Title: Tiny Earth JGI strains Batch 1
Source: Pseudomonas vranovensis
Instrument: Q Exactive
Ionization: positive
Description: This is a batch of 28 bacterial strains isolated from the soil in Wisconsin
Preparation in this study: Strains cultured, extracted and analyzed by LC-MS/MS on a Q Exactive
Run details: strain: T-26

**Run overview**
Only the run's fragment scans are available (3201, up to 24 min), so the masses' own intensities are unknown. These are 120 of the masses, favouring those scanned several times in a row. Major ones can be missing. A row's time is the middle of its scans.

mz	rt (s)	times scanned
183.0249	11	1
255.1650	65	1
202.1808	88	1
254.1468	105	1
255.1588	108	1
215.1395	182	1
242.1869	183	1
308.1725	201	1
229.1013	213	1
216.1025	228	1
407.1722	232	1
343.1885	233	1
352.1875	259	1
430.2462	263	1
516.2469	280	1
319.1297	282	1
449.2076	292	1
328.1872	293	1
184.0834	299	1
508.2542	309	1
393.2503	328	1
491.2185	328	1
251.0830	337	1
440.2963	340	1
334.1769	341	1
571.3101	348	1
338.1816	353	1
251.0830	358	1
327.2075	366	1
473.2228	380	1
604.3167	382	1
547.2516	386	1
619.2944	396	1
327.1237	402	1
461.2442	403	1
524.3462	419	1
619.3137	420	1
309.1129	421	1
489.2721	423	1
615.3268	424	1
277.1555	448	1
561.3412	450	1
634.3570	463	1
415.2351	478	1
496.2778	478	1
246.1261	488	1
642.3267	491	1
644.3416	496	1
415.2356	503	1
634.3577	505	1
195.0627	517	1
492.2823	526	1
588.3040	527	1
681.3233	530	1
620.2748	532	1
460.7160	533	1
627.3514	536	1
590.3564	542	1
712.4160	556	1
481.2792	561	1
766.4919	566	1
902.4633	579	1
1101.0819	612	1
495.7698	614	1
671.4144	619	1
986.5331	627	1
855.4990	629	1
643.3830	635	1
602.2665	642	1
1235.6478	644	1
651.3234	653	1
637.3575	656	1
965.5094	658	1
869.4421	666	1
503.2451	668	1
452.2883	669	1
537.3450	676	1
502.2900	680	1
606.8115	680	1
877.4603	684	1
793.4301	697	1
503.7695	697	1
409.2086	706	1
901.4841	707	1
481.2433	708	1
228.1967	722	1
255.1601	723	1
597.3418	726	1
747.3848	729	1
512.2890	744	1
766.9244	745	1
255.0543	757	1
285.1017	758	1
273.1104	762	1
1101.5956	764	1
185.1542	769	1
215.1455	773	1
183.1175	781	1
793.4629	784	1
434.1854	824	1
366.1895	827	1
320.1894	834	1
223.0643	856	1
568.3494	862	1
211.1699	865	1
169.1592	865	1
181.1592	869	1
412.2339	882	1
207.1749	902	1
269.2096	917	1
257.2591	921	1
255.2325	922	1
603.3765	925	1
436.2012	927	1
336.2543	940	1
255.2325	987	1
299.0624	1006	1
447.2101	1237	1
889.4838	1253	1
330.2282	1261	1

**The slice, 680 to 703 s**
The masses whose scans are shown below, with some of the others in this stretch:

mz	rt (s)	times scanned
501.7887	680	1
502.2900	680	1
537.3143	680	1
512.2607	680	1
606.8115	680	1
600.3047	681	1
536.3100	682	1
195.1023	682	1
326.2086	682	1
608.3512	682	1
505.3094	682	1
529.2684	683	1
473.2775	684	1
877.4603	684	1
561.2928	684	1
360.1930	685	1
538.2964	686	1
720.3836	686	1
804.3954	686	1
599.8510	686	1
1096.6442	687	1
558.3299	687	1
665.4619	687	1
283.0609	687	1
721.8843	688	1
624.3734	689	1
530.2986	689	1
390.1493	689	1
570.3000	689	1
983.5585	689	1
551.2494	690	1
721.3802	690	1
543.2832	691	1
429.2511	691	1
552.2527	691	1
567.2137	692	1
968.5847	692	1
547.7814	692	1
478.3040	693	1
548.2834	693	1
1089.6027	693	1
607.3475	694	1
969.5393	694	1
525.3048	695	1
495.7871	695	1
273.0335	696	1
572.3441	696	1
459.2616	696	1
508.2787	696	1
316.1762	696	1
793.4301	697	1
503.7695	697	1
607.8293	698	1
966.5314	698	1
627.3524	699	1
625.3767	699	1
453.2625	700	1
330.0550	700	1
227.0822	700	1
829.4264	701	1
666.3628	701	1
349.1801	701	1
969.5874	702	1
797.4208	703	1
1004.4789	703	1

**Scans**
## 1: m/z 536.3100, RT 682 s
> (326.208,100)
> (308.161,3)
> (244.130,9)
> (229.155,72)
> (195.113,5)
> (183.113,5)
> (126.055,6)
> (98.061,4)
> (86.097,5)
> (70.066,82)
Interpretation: C26H42N5O7+; most likely C26H41N5O7 as [M+H]+. No structure assigned.
Assigned peaks: 326.208 = C16H28N3O4+; 244.130 = C10H18N3O4+; 229.155 = C11H21N2O3+; 195.113 = C10H15N2O2+; 183.113 = C9H15N2O2+; 126.055 = C6H8NO2+; 98.061 = C5H8NO+; 86.097 = C5H12N+; 70.066 = C4H8N+
Possible structures for C26H41N5O7 [M+H]+ (probability): CC(C)CC(NC(=O)C1CCCN1C(=O)C1CCCN1C(=O)C(NC(=O)C1CCC(=O)N1)C(C)C)C(=O)O (in silico): 8%; CCC(C)C(NC(=O)C1CCCN1C(=O)C1CCCN1C(=O)C(NC(=O)C1CCC(=O)N1)C(C)C)C(=O)O (in silico): 5%; other: 87%

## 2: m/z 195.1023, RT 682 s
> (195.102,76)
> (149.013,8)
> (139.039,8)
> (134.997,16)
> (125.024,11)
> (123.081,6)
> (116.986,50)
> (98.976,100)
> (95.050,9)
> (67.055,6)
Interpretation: Probably not a sample metabolite as such: calcium adduct ion, CaC5H19N2O3+.

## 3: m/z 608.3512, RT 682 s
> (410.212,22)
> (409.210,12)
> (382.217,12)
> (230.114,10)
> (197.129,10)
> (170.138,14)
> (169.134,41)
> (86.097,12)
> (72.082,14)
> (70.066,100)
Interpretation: Fragments with one fitting formula: 169.134 C9H17N2O+, 86.097 C5H12N+. Formula: undetermined. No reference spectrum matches.

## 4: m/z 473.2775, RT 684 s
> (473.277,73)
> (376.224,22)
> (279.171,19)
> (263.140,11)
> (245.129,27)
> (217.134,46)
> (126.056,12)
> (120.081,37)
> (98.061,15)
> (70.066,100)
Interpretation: C25H37N4O5+; most likely C25H36N4O5 as [M+H]+. No structure assigned.
Assigned peaks: 473.277 = precursor; 376.224 = C20H30N3O4+; 279.171 = C15H23N2O3+; 263.140 = C14H19N2O3+; 245.129 = C14H17N2O2+; 217.134 = C13H17N2O+; 126.056 = C6H8NO2+; 120.081 = C8H10N+; 98.061 = C5H8NO+; 70.066 = C4H8N+
Possible structures for C25H36N4O5 [M+H]+ (probability): CC(C)CC(NC(=O)C(Cc1ccccc1)NC(=O)C1CCCN1C(=O)C1CCCN1)C(=O)O (in silico): 16%; CCC(C)C(NC(=O)C(Cc1ccccc1)NC(=O)C1CCCN1C(=O)C1CCCN1)C(=O)O (in silico): 7%; other: 77%

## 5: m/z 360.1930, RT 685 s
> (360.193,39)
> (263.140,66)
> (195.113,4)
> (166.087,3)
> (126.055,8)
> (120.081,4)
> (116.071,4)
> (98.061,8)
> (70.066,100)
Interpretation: The ion is C19H26N3O4+. May be an in-source fragment.
Assigned peaks: 360.193 = precursor; 263.140 = C14H19N2O3+; 195.113 = C10H15N2O2+; 126.055 = C6H8NO2+; 120.081 = C8H10N+; 98.061 = C5H8NO+; 70.066 = C4H8N+

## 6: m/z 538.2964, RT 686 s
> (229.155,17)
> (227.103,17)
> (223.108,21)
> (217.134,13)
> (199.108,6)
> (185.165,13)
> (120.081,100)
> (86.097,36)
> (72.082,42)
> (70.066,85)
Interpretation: Fragments with one fitting formula: 120.081 C8H10N+, 86.097 C5H12N+. Possible markers: 120.081 (phenylalanine immonium), 86.097 (leucine or isoleucine immonium). Formula: undetermined. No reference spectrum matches.

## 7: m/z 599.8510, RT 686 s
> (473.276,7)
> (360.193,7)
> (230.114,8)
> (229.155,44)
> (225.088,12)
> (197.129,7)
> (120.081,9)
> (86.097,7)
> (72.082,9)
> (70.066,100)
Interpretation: Fragments with one fitting formula: 120.081 C8H10N+, 86.097 C5H12N+. Formula: undetermined. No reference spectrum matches.

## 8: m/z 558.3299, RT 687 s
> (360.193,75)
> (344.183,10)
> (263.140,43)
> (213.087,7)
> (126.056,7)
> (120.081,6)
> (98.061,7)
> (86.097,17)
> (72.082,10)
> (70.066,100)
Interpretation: Tentatively CC(C)C(N)C(=O)NC(C(=O)N1CCCC1C(=O)N1CCCC1C(=O)NC(Cc1ccccc1)C(=O)O)C(C)C or a related isomer (C29H43N5O6, [M+H]+).
Assigned peaks: 360.193 = C19H26N3O4+; 344.183 = C15H26N3O6+; 263.140 = C14H19N2O3+; 213.087 = C9H13N2O4+; 126.056 = C6H8NO2+; 120.081 = C8H10N+; 98.061 = C5H8NO+; 86.097 = C5H12N+; 72.082 = C4H10N+; 70.066 = C4H8N+
Possible structures for C29H43N5O6 [M+H]+ (probability): CC(C)C(N)C(=O)NC(C(=O)N1CCCC1C(=O)N1CCCC1C(=O)NC(Cc1ccccc1)C(=O)O)C(C)C: 44%; other: 56%

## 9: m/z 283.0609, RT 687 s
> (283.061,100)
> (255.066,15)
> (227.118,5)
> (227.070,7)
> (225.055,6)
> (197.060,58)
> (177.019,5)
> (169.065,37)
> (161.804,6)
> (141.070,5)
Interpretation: The ion is C16H11O5+.
Assigned peaks: 283.061 = precursor; 255.066 = C15H11O4+; 225.055 = C14H9O3+; 197.060 = C13H9O2+; 177.019 = C9H5O4+; 169.065 = C12H9O+

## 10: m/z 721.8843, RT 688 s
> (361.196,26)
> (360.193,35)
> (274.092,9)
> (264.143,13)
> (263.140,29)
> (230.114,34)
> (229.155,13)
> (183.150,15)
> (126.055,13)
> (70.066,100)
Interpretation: Fragments with one fitting formula: 126.055 C6H8NO2+. Formula: undetermined. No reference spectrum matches.

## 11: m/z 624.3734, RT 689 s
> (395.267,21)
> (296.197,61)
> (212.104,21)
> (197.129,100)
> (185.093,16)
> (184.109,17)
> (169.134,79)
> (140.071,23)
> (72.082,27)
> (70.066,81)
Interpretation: C29H50N7O8+; most likely C29H49N7O8 as [M+H]+. No structure assigned.
Assigned peaks: 395.267 = C20H35N4O4+; 296.197 = C15H26N3O3+; 212.104 = C9H14N3O3+; 197.129 = C10H17N2O2+; 185.093 = C8H13N2O3+; 184.109 = C8H14N3O2+; 169.134 = C9H17N2O+; 140.071 = C7H10NO2+; 72.082 = C4H10N+; 70.066 = C4H8N+
Possible structures for C29H49N7O8 [M+H]+ (probability): CC(C)C1NC(=O)C(C(C)C)NC(=O)C(C(C)C)NC(=O)C2CCCN2C(=O)C(C(C)O)NC(=O)C(CCC(N)=O)NC1=O (in silico): 13%; other: 87%

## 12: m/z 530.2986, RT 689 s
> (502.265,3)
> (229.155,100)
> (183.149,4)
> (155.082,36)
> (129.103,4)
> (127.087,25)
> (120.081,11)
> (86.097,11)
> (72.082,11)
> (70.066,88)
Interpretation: C27H40N5O6+; most likely C27H39N5O6 as [M+H]+. No structure assigned. Class: Polypeptides.
Assigned peaks: 229.155 = C11H21N2O3+; 155.082 = C7H11N2O2+; 127.087 = C6H11N2O+; 120.081 = C8H10N+; 86.097 = C5H12N+; 72.082 = C4H10N+; 70.066 = C4H8N+
Possible structures for C27H39N5O6 [M+H]+ (probability): CCC(C)C(NC(=O)C1CCCN1C(=O)C(Cc1ccccc1)NC(=O)C1CCCN1C(=O)CN)C(=O)O: 49%; CC(C)CC(NC(=O)C1CCCN1C(=O)C(Cc1ccccc1)NC(=O)C1CCCN1C(=O)CN)C(=O)O: 21%; other: 30%

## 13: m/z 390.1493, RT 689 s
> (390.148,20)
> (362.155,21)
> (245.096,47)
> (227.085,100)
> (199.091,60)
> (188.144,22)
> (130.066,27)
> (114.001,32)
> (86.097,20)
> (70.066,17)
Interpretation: The ion is C19H24N3O4S+.
Assigned peaks: 390.148 = precursor; 362.155 = C18H24N3O3S+; 199.091 = C9H15N2OS+; 188.144 = C13H18N+; 130.066 = C9H8N+; 114.001 = C4H4NOS+; 86.097 = C5H12N+; 70.066 = C4H8N+

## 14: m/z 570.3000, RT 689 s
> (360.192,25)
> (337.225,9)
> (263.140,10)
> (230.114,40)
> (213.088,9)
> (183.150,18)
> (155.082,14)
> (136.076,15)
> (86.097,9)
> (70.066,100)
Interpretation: Fragments with one fitting formula: 155.082 C7H11N2O2+, 136.076 C8H10NO+, 86.097 C5H12N+. Possible markers: 136.076 (tyrosine immonium). Formula: undetermined. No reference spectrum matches.

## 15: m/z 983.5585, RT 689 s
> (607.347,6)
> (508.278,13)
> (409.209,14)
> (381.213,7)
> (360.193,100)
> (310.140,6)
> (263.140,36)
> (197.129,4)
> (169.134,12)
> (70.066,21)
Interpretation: Ion formula probably C48H75N10O12+. This ion alone may not settle the call.
Assigned peaks: 360.193 = C19H26N3O4+; 310.140 = C14H20N3O5+; 263.140 = C14H19N2O3+; 197.129 = C10H17N2O2+; 169.134 = C9H17N2O+; 70.066 = C4H8N+

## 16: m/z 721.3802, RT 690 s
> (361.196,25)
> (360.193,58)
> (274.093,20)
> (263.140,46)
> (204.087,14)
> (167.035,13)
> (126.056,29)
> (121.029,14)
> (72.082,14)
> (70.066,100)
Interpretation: Fragments with one fitting formula: 126.056 C6H8NO2+. Formula: undetermined. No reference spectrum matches.

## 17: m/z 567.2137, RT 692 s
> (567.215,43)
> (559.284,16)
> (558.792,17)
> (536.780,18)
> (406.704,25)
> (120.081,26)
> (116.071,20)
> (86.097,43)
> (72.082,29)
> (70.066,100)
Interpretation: Fragments with one fitting formula: 120.081 C8H10N+, 116.071 C5H10NO2+, 86.097 C5H12N+. Possible markers: 120.081 (phenylalanine immonium), 86.097 (leucine or isoleucine immonium). Formula: undetermined. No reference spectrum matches.

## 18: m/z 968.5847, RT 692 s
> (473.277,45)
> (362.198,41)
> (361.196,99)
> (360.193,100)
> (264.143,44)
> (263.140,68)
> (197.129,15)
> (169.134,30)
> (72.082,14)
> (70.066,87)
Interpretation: C49H78N9O11+; most likely C49H77N9O11 as [M+H]+. No structure assigned. Class: Polypeptides. A better scan would help confirm this.
Assigned peaks: 360.193 = C19H26N3O4+; 264.143 = C7H18N7O4+; 263.140 = C14H19N2O3+; 197.129 = C10H17N2O2+; 169.134 = C9H17N2O+; 72.082 = C4H10N+; 70.066 = C4H8N+
Possible structures for C49H77N9O11 [M+H]+ (probability): CC(C)CC(NC(=O)C(Cc1ccccc1)NC(=O)C1CCCN1C(=O)C1CCCN1C(=O)C(NC(=O)C(NC(=O)C(NC(=O)C1CCCN1C(=O)C(N)C(C)O)C(C)C)C(C)C)C(C)C)C(=O)O: 23%; other: 77%

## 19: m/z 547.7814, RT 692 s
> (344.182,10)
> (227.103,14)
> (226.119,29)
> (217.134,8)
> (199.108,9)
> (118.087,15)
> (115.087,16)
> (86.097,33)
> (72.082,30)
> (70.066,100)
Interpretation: Fragments with one fitting formula: 118.087 C5H12NO2+, 115.087 C5H11N2O+, 86.097 C5H12N+. Possible markers: 86.097 (leucine or isoleucine immonium). Formula: undetermined. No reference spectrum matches.

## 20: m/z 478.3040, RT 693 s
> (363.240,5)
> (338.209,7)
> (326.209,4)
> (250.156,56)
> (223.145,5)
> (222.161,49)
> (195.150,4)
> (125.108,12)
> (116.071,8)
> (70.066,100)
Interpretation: C24H40N5O5+; most likely C24H39N5O5 as [M+H]+. No structure assigned.
Assigned peaks: 363.240 = C19H31N4O3+; 338.209 = C17H28N3O4+; 250.156 = C13H20N3O2+; 223.145 = C12H19N2O2+; 222.161 = C12H20N3O+; 125.108 = C7H13N2+; 116.071 = C5H10NO2+; 70.066 = C4H8N+

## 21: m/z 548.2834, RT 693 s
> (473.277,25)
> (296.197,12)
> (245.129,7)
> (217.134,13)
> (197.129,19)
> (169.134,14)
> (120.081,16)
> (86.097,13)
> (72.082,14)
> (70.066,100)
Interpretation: Fragments with one fitting formula: 169.134 C9H17N2O+, 120.081 C8H10N+, 86.097 C5H12N+. Possible markers: 120.081 (phenylalanine immonium). Formula: undetermined. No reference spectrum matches.

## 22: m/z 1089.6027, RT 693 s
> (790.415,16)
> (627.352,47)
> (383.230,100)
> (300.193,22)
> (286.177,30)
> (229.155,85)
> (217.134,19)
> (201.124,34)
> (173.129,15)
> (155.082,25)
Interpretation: Tentatively CCC(C)C(NC(=O)C1CCCN1C(=O)CNC(=O)C1CCCN1C(=O)C(Cc1ccccc1)NC(=O)C1CCCN1C(=O)C(Cc1ccc(O)cc1)NC(=O)C(NC(=O)C(CC(C)C)NC(=O)C(N)CO)C(C)C)C(=O)O or a related isomer (C55H80N10O13, [M+H]+).
Assigned peaks: 300.193 = C14H26N3O4+; 286.177 = C13H24N3O4+; 229.155 = C11H21N2O3+; 217.134 = C13H17N2O+; 201.124 = C9H17N2O3+; 173.129 = C8H17N2O2+; 155.082 = C7H11N2O2+

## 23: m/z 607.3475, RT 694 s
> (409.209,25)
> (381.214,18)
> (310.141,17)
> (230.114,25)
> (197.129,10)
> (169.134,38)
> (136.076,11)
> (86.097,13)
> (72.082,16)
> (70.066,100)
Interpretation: Ion formula probably C29H47N6O8+.
Assigned peaks: 409.209 = C19H29N4O6+; 381.214 = C18H29N4O5+; 310.141 = C14H20N3O5+; 230.114 = C9H16N3O4+; 197.129 = C10H17N2O2+; 169.134 = C9H17N2O+; 136.076 = C8H10NO+; 86.097 = C5H12N+; 72.082 = C4H10N+; 70.066 = C4H8N+

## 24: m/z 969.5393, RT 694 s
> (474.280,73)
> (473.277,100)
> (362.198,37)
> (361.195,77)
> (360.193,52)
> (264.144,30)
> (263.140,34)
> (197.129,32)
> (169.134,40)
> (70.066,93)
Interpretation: Fragments with one fitting formula: 169.134 C9H17N2O+. Formula: undetermined. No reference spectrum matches.

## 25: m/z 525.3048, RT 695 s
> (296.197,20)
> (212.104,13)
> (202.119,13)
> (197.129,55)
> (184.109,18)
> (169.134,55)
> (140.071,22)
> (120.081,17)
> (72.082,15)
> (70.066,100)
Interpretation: C24H41N6O7+; most likely C24H40N6O7 as [M+H]+. No structure assigned.
Assigned peaks: 296.197 = C15H26N3O3+; 212.104 = C9H14N3O3+; 202.119 = C8H16N3O3+; 197.129 = C10H17N2O2+; 184.109 = C8H14N3O2+; 169.134 = C9H17N2O+; 140.071 = C7H10NO2+; 120.081 = C8H10N+; 72.082 = C4H10N+; 70.066 = C4H8N+

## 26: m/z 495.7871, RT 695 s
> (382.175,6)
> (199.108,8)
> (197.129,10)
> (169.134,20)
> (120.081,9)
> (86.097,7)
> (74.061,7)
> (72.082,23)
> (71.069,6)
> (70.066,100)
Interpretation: Fragments with one fitting formula: 169.134 C9H17N2O+, 120.081 C8H10N+, 86.097 C5H12N+. Formula: undetermined. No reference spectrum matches.

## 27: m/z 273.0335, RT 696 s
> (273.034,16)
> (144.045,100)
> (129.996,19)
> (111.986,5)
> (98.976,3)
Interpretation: [M+H]+ of C13H8N2O3S, probably Indolokine A5, O=C(O)c1csc(C(=O)c2c[nH]c3ccccc23)n1.
Assigned peaks: 273.034 = precursor; 144.045 = C9H6NO+ from *C(=O)c1c[nH]c2ccccc12; 129.996 = C4H4NO2S+ from *c1nc(C(=O)O)cs1; 111.986 = C4H2NOS+
Possible structures for C13H8N2O3S [M+H]+ (probability): Indolokine A5, O=C(O)c1csc(C(=O)c2c[nH]c3ccccc23)n1: 73%; 1H-indole-3-carbonyl 1,3-thiazole-4-carboxylate, O=C(OC(=O)c1c[nH]c2ccccc12)c1cscn1: 3%; other: 24%

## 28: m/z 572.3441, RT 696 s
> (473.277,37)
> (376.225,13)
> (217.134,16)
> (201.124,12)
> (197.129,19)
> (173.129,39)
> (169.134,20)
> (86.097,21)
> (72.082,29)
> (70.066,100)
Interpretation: C30H46N5O6+; most likely C30H45N5O6 as [M+H]+. No structure assigned.
Assigned peaks: 473.277 = C25H37N4O5+; 376.225 = C20H30N3O4+; 217.134 = C13H17N2O+; 201.124 = C9H17N2O3+; 197.129 = C10H17N2O2+; 173.129 = C8H17N2O2+; 169.134 = C9H17N2O+; 86.097 = C5H12N+; 72.082 = C4H10N+; 70.066 = C4H8N+
Possible structures for C30H45N5O6 [M+H]+ (probability): CC(C)CC(NC(=O)C(Cc1ccccc1)NC(=O)C1CCCN1C(=O)C1CCCN1C(=O)C(N)C(C)C)C(=O)O: 60%; other: 40%

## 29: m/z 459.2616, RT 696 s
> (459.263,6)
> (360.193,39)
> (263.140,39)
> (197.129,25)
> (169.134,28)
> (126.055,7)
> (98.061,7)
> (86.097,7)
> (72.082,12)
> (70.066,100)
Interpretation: C24H35N4O5+; most likely C24H34N4O5 as [M+H]+. No structure assigned.
Assigned peaks: 459.263 = precursor; 360.193 = C19H26N3O4+; 263.140 = C14H19N2O3+; 197.129 = C10H17N2O2+; 169.134 = C9H17N2O+; 126.055 = C6H8NO2+; 98.061 = C5H8NO+; 86.097 = C5H12N+; 72.082 = C4H10N+; 70.066 = C4H8N+
Possible structures for C24H34N4O5 [M+H]+ (probability): CC(C)C(N)C(=O)N1CCCC1C(=O)N1CCCC1C(=O)NC(Cc1ccccc1)C(=O)O (in silico): 22%; other: 78%

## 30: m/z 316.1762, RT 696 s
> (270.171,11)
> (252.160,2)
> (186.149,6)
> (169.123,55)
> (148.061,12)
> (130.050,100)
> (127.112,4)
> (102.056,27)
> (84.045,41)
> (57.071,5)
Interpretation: C15H26NO6+; most likely C15H25NO6 as [M+H]+. No structure assigned.
Assigned peaks: 270.171 = C14H24NO4+; 186.149 = C10H20NO2+; 169.123 = C10H17O2+; 148.061 = C5H10NO4+; 130.050 = C5H8NO3+; 127.112 = C8H15O+; 102.056 = C4H8NO2+; 84.045 = C4H6NO+; 57.071 = C4H9+
Possible structures for C15H25NO6 [M+H]+ (probability): CCCCCCCC(=O)CC(=O)NC(CCC(=O)O)C(=O)O (in silico): 15%; CCCCCCCC(=O)CC(=O)C(=O)NC(CCO)C(=O)O (in silico): 4%; other: 81%

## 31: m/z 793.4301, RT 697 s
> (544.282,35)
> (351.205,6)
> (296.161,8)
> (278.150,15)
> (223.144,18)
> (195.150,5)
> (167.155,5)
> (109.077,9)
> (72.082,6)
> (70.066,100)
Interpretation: Fragments with one fitting formula: 167.155 C10H19N2+, 109.077 C6H9N2+. Formula: undetermined. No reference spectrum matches.

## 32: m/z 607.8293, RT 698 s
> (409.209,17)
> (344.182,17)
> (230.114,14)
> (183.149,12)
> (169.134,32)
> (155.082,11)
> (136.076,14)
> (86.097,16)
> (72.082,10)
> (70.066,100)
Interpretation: Fragments with one fitting formula: 169.134 C9H17N2O+, 155.082 C7H11N2O2+, 136.076 C8H10NO+, 86.097 C5H12N+. Possible markers: 86.097 (leucine or isoleucine immonium). Formula: undetermined. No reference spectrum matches.

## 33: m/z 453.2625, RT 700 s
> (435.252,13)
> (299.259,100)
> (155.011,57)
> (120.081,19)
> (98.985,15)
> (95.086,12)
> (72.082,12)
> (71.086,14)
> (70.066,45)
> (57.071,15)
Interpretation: Precursor loses H2O to 435.252. Fragments with one fitting formula: 120.081 C8H10N+, 95.086 C7H11+. Possible markers: 120.081 (phenylalanine immonium). Formula: undetermined. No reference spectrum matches.

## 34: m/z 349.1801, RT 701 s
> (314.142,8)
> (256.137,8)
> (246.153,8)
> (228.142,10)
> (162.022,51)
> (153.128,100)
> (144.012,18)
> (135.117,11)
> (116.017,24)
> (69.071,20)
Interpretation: C15H29N2O5S+; most likely C15H28N2O5S as [M+H]+. No structure assigned.
Assigned peaks: 314.142 = C15H24NO4S+; 256.137 = C13H22NO2S+; 246.153 = C12H24NO2S+; 228.142 = C12H22NOS+; 162.022 = C5H8NO3S+; 153.128 = C10H17O+; 144.012 = C5H6NO2S+; 135.117 = C10H15+; 116.017 = C4H6NOS+; 69.071 = C5H9+

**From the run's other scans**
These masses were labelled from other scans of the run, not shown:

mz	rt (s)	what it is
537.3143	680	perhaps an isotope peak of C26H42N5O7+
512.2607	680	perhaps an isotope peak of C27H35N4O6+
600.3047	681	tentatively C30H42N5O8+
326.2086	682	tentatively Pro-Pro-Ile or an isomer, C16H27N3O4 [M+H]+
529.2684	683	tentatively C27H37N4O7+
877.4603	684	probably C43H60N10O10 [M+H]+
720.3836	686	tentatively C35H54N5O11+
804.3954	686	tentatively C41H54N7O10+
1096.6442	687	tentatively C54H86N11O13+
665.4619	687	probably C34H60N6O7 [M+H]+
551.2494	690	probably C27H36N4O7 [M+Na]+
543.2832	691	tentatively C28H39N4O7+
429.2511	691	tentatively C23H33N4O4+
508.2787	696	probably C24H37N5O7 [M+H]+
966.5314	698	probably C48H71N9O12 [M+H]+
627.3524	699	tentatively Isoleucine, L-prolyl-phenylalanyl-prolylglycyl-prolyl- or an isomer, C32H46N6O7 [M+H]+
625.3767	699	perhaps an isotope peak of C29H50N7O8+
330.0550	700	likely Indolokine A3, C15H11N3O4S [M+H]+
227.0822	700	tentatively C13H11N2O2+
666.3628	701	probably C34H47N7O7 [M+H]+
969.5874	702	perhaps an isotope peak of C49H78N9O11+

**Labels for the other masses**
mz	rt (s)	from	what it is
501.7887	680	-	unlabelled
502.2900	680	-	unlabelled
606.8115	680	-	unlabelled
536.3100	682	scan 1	probably C26H41N5O7 [M+H]+
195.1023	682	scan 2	probably a calcium adduct ion
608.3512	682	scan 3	unlabelled
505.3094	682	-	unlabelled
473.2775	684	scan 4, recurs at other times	probably C25H36N4O5 [M+H]+ (perhaps background, or a peak's tail)
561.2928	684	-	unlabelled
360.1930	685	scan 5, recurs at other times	C19H26N3O4+ (perhaps background, or a peak's tail)
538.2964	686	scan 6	unlabelled
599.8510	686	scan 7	unlabelled
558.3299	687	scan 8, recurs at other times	tentatively CC(C)C(N)C(=O)NC(C(=O)N1CCCC1C(=O)N1CCCC1C(=O)NC(Cc1ccccc1)C(=O)O)C(C)C or an isomer, C29H43N5O6 [M+H]+ (perhaps background, or a peak's tail)
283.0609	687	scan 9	C16H11O5+
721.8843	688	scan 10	unlabelled
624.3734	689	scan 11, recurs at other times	probably C29H49N7O8 [M+H]+ (perhaps background, or a peak's tail)
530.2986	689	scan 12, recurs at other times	probably C27H39N5O6 [M+H]+ (perhaps background, or a peak's tail)
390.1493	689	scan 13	C19H24N3O4S+
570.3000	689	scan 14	unlabelled
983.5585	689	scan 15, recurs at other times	tentatively C48H75N10O12+ (perhaps background, or a peak's tail)
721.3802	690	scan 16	unlabelled
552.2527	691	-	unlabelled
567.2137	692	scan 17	unlabelled
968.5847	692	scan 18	probably C49H77N9O11 [M+H]+
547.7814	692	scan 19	unlabelled
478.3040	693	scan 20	probably C24H39N5O5 [M+H]+
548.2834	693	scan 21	unlabelled
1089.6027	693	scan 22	tentatively CCC(C)C(NC(=O)C1CCCN1C(=O)CNC(=O)C1CCCN1C(=O)C(Cc1ccccc1)NC(=O)C1CCCN1C(=O)C(Cc1ccc(O)cc1)NC(=O)C(NC(=O)C(CC(C)C)NC(=O)C(N)CO)C(C)C)C(=O)O or an isomer, C55H80N10O13 [M+H]+
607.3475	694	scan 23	tentatively C29H47N6O8+
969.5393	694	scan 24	unlabelled
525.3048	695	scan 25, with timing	probably [M+NH4]+ of the molecule that gives 508.2787 (C24H37N5O7)
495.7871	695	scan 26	unlabelled
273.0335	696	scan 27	likely Indolokine A5, C13H8N2O3S [M+H]+
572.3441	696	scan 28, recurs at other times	probably C30H45N5O6 [M+H]+ (perhaps background, or a peak's tail)
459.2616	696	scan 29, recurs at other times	probably C24H34N4O5 [M+H]+ (perhaps background, or a peak's tail)
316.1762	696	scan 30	probably C15H25NO6 [M+H]+
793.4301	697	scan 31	unlabelled
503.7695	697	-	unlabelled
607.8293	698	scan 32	unlabelled
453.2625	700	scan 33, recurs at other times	unlabelled (perhaps background, or a peak's tail)
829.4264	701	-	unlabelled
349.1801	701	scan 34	probably C15H28N2O5S [M+H]+
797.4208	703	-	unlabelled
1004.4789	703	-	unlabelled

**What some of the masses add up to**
- At 696 s, 2 masses probably come from one molecule, C24H37N5O7: 508.2787 [M+H]+ and 525.3048 [M+NH4]+.